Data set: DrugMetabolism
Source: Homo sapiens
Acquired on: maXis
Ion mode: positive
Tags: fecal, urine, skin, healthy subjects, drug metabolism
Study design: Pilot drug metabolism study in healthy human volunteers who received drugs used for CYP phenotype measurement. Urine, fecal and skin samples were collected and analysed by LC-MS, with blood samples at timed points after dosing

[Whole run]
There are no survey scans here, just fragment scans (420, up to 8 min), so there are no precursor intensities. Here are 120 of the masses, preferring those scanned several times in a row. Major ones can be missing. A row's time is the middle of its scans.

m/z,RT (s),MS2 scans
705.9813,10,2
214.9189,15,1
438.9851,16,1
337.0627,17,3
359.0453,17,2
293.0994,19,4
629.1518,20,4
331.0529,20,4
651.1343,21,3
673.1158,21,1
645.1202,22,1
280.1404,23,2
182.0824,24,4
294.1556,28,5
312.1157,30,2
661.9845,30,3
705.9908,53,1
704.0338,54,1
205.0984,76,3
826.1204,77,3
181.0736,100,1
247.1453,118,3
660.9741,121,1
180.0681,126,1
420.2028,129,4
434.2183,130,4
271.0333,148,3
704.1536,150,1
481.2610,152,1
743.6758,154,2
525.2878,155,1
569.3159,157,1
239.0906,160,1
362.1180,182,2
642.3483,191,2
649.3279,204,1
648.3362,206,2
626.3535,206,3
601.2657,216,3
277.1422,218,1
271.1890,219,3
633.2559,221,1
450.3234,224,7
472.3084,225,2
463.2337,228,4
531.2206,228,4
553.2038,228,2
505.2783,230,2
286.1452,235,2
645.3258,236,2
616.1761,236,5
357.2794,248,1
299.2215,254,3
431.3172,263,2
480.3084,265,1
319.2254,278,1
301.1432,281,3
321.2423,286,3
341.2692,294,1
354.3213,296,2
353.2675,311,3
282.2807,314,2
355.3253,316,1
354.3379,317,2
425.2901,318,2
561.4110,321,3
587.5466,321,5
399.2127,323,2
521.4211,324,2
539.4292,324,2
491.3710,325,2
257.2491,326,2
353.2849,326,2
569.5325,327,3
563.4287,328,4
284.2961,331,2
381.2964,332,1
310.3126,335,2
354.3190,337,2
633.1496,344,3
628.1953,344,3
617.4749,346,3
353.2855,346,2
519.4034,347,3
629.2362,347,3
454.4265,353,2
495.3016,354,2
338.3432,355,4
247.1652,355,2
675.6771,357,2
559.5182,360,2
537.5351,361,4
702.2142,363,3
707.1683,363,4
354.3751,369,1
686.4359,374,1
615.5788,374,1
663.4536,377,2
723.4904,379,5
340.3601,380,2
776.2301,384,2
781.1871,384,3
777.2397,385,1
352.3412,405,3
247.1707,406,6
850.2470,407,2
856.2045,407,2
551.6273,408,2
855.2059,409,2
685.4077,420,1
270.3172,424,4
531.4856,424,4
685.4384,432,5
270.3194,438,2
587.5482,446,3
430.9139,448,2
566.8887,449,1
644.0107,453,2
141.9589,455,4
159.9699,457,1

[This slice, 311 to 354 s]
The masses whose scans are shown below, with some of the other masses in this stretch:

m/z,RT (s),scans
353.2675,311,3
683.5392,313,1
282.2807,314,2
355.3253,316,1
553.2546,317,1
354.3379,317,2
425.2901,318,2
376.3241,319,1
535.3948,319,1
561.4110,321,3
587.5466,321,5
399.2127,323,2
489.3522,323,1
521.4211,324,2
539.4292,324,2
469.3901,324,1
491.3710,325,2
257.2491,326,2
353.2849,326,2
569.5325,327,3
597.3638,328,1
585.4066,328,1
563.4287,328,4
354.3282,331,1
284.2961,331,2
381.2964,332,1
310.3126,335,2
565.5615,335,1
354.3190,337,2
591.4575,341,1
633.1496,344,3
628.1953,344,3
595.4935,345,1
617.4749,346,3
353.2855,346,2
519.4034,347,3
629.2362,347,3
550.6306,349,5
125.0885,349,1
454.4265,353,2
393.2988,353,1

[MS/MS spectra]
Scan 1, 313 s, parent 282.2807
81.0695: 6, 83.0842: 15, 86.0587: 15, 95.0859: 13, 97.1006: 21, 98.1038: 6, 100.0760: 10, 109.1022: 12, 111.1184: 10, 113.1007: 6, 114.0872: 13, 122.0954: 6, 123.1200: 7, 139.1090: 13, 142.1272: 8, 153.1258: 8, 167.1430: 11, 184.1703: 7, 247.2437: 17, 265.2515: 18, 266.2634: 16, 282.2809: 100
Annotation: Likely the lipid FA 18:1 amide (C18H35NO, [M+H]+).

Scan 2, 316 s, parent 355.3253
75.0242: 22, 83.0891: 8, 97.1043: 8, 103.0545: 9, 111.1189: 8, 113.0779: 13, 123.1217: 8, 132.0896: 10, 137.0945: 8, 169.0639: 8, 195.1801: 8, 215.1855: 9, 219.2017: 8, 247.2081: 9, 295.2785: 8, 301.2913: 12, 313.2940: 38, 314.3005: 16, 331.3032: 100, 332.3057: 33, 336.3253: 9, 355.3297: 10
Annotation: Precursor loses 3 H2O to 301.2913. Fragments with one fitting formula: 103.0545 C8H7+.

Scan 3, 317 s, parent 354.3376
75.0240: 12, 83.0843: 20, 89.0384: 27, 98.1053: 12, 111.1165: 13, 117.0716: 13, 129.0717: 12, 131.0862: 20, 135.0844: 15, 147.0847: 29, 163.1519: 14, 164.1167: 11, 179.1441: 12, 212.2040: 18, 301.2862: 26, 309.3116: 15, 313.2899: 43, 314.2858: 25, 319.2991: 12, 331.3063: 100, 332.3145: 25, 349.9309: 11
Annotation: Composition C22H44NO2+; not identified further. A better scan would help confirm this. Much of the strong signal is not assigned to this ion.

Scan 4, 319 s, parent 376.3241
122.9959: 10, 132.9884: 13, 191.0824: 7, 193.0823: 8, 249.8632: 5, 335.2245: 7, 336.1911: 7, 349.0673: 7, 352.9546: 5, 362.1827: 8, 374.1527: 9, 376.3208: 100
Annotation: Tentative composition C24H42NO2+. A better scan would help confirm this.

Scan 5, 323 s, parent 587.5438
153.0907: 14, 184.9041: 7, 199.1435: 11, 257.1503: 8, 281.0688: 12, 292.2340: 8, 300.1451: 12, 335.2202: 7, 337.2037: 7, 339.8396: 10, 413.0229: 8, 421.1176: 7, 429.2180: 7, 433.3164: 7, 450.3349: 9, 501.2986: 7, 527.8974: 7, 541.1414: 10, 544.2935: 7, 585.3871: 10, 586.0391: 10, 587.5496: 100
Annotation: Composition C36H72N2NaO2+; not identified further. Another ion of the same compound would help confirm this.

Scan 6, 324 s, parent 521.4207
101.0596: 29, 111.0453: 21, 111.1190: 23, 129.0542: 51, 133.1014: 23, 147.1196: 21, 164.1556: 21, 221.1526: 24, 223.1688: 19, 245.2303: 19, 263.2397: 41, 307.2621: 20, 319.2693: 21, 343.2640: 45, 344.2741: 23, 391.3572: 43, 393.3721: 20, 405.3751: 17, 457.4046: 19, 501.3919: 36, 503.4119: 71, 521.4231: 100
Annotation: Tentative composition C32H57O5+.

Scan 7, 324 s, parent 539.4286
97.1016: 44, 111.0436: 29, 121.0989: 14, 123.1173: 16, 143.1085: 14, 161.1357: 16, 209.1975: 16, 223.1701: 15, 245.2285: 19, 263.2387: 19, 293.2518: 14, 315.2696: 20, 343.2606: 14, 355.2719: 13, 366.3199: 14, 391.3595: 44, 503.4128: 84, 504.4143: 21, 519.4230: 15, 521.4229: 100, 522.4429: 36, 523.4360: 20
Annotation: Tentative composition C32H59O6+. A better scan would help confirm this.

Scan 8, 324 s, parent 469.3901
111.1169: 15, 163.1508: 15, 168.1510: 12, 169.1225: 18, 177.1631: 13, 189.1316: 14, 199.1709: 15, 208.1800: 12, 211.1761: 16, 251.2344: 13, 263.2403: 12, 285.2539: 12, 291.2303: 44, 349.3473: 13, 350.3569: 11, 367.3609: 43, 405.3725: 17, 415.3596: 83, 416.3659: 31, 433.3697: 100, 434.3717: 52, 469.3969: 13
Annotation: Tentative composition C28H53O5+. A better scan would help confirm this. (p = 0.77).
Annotated peaks:
- m/z 111.1169 C8H15+
- m/z 169.1225 C10H17O2+
- m/z 177.1631 C13H21+
- m/z 251.2344 C17H31O+
- m/z 349.3473 C24H45O+
- m/z 405.3725 C27H49O2+ loss of CH2O2 + H2O
- m/z 415.3596 C28H47O2+ loss of 3 H2O
- m/z 433.3697 C28H49O3+ loss of 2 H2O

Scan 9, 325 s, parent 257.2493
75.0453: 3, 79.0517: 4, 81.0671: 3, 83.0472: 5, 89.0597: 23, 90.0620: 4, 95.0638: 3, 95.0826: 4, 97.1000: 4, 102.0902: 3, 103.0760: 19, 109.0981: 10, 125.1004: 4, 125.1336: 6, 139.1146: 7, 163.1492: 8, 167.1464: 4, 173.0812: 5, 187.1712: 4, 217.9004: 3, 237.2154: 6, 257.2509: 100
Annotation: Fragments with one fitting formula: 125.1336 C9H17+, 89.0597 C4H9O2+, 75.0453 C3H7O2+.

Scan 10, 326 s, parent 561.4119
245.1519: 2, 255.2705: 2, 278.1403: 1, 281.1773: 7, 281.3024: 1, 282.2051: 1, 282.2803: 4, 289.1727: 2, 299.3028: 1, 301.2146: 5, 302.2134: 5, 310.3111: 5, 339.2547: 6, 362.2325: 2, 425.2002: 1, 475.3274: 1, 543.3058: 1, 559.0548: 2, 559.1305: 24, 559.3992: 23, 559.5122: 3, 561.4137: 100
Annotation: Tentative composition C32H58NaO6+. A better scan would help confirm this.

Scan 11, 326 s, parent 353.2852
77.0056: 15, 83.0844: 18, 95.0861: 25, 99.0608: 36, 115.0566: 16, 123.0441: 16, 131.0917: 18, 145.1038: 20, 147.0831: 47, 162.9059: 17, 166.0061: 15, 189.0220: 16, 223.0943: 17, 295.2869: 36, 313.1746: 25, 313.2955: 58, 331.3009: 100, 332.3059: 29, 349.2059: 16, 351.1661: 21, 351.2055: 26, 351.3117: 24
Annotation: Fragments with one fitting formula: 95.0861 C7H11+, 83.0844 C6H11+.

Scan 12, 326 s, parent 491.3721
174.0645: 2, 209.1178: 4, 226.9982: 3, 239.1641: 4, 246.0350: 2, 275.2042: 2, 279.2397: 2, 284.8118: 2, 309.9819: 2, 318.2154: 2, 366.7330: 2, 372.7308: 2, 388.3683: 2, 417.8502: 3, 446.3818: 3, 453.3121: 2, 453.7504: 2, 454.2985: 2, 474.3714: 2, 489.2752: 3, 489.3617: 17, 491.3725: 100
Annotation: Tentative composition C30H51O5+.

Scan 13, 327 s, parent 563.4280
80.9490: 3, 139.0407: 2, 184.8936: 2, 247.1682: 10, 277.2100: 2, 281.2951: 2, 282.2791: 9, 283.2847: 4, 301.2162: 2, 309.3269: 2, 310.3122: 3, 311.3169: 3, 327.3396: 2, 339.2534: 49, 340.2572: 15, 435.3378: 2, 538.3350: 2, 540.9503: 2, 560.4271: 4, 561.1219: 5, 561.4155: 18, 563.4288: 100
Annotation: C32H60NaO6+; most likely C32H60O6 as [M+Na]+. No structure assigned. A better scan would help confirm this. (p = 0.72).
Annotated peaks:
- m/z 339.2534 C20H35O4+
- m/z 563.4288 precursor

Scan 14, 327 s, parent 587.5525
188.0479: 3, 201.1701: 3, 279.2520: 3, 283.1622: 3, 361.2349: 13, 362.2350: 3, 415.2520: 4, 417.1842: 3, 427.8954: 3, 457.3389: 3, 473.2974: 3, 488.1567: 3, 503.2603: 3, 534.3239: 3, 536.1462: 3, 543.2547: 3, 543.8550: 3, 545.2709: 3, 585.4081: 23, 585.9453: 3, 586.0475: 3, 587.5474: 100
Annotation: Tentative composition C36H72N2NaO2+. Another ion of the same compound would help confirm this.

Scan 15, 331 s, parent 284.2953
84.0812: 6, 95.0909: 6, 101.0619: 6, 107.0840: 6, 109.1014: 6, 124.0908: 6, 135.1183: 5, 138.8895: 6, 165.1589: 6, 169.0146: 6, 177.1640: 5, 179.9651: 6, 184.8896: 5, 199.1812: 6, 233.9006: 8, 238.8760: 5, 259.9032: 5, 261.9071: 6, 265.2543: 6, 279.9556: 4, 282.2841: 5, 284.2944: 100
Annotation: Tentative composition C18H38NO+.

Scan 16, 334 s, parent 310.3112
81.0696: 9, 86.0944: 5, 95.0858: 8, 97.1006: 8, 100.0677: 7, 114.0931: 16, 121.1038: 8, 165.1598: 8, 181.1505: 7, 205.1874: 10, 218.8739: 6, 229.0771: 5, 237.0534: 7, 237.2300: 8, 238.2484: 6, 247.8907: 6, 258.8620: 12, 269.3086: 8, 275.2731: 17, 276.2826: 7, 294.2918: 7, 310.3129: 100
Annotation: Precursor loses H2O + NH3 to 275.2731. Fragments with one fitting formula: 97.1006 C7H13+, 95.0858 C7H11+, 86.0944 C5H12N+.

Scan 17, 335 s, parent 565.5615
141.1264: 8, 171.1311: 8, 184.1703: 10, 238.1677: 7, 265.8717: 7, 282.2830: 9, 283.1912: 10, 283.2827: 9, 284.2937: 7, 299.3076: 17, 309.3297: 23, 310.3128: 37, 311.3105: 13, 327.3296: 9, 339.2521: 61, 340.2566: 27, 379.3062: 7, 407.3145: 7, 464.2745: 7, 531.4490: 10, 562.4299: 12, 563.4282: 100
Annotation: Tentative composition C36H73N2O2+. A better scan would help confirm this. Much of the strong signal is not assigned to this ion.

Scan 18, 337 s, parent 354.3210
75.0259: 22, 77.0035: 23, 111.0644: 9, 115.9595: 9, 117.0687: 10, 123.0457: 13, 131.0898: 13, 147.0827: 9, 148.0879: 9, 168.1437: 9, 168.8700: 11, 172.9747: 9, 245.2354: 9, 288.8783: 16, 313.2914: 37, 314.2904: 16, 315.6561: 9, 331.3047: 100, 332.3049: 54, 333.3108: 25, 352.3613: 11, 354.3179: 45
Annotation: Fragments with one fitting formula: 111.0644 C4H7N4+.

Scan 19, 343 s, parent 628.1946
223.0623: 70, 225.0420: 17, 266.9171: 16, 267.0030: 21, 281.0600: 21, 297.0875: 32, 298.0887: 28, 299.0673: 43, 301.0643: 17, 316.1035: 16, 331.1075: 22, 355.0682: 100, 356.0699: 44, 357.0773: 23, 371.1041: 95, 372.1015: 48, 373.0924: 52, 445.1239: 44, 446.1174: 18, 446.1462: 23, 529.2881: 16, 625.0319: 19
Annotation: Likely siloxane background ion. A better scan would help confirm this. (p = 0.93)

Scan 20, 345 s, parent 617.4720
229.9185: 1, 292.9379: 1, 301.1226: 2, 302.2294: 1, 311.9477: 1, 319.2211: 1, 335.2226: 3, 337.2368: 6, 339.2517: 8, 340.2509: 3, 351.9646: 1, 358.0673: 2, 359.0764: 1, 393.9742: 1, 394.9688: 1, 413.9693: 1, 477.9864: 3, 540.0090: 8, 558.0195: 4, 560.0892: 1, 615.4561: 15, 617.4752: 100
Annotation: Tentative composition C36H66NaO6+. A better scan would help confirm this.

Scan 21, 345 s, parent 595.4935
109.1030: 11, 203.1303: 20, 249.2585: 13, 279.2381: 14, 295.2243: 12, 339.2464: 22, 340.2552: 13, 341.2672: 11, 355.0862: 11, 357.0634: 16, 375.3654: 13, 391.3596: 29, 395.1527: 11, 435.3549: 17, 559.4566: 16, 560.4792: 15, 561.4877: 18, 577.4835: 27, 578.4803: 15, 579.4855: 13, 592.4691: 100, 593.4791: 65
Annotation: Tentative composition C36H67O6+.

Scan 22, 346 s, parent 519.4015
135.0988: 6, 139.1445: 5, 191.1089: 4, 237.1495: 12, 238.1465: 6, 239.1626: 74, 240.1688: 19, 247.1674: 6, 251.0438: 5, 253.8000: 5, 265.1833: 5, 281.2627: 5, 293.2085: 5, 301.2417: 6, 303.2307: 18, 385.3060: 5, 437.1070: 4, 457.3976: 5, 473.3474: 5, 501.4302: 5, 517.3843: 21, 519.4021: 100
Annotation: Tentative composition C32H55O5+. A better scan would help confirm this. (p = 0.68).
Annotated peaks:
- m/z 237.1495 C14H21O3+
- m/z 239.1626 C14H23O3+
- m/z 247.1674 C16H23O2+
- m/z 293.2085 C18H29O3+
- m/z 303.2307 C20H31O2+
- m/z 385.3060 C26H41O2+
- m/z 457.3976 C31H53O2+ loss of CH2O3
- m/z 519.4021 precursor

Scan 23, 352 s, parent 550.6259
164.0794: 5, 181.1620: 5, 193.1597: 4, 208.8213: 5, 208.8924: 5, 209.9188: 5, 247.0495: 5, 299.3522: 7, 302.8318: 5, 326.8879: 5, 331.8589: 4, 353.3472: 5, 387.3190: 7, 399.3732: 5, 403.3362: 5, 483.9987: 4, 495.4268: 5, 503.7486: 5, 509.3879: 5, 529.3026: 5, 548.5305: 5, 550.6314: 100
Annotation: Tentative composition C38H80N+. A better scan would help confirm this.

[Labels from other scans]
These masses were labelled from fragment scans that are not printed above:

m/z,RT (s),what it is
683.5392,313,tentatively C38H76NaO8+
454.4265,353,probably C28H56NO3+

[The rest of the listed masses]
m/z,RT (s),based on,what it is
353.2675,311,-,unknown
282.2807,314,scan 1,"likely FA 18:1 amide, C18H35NO [M+H]+, usually a lab contaminant"
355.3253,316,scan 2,unknown
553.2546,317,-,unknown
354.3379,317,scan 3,probably C22H44NO2+ (the spectrum may be mixed)
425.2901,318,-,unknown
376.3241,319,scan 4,tentatively C24H42NO2+
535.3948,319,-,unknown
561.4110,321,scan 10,tentatively C32H58NaO6+
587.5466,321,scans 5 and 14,probably C36H72N2NaO2+
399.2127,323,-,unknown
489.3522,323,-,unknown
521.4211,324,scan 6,tentatively C32H57O5+
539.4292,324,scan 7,tentatively C32H59O6+
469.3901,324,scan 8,tentatively C28H53O5+
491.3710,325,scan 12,tentatively C30H51O5+
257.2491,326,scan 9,unknown
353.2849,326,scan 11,unknown
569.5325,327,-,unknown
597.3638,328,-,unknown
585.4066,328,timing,probably [M+2Na-H]+ of the molecule that gives 563.4287 (C32H60O6)
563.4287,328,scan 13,probably C32H60O6 [M+Na]+
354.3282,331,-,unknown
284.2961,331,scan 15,tentatively C18H38NO+
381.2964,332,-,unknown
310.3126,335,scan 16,unknown
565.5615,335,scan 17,tentatively C36H73N2O2+ (the spectrum may be mixed)
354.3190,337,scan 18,unknown
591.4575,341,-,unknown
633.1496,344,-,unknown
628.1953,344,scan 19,probably a siloxane background ion
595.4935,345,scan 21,tentatively C36H67O6+
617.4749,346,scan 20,tentatively C36H66NaO6+
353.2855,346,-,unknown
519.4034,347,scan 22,tentatively C32H55O5+
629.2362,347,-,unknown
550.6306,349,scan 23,tentatively C38H80N+
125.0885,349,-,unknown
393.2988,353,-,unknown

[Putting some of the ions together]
- At 328 s, 2 masses probably come from one molecule, C32H60O6: 563.4287 [M+Na]+ and 585.4066 [M+2Na-H]+.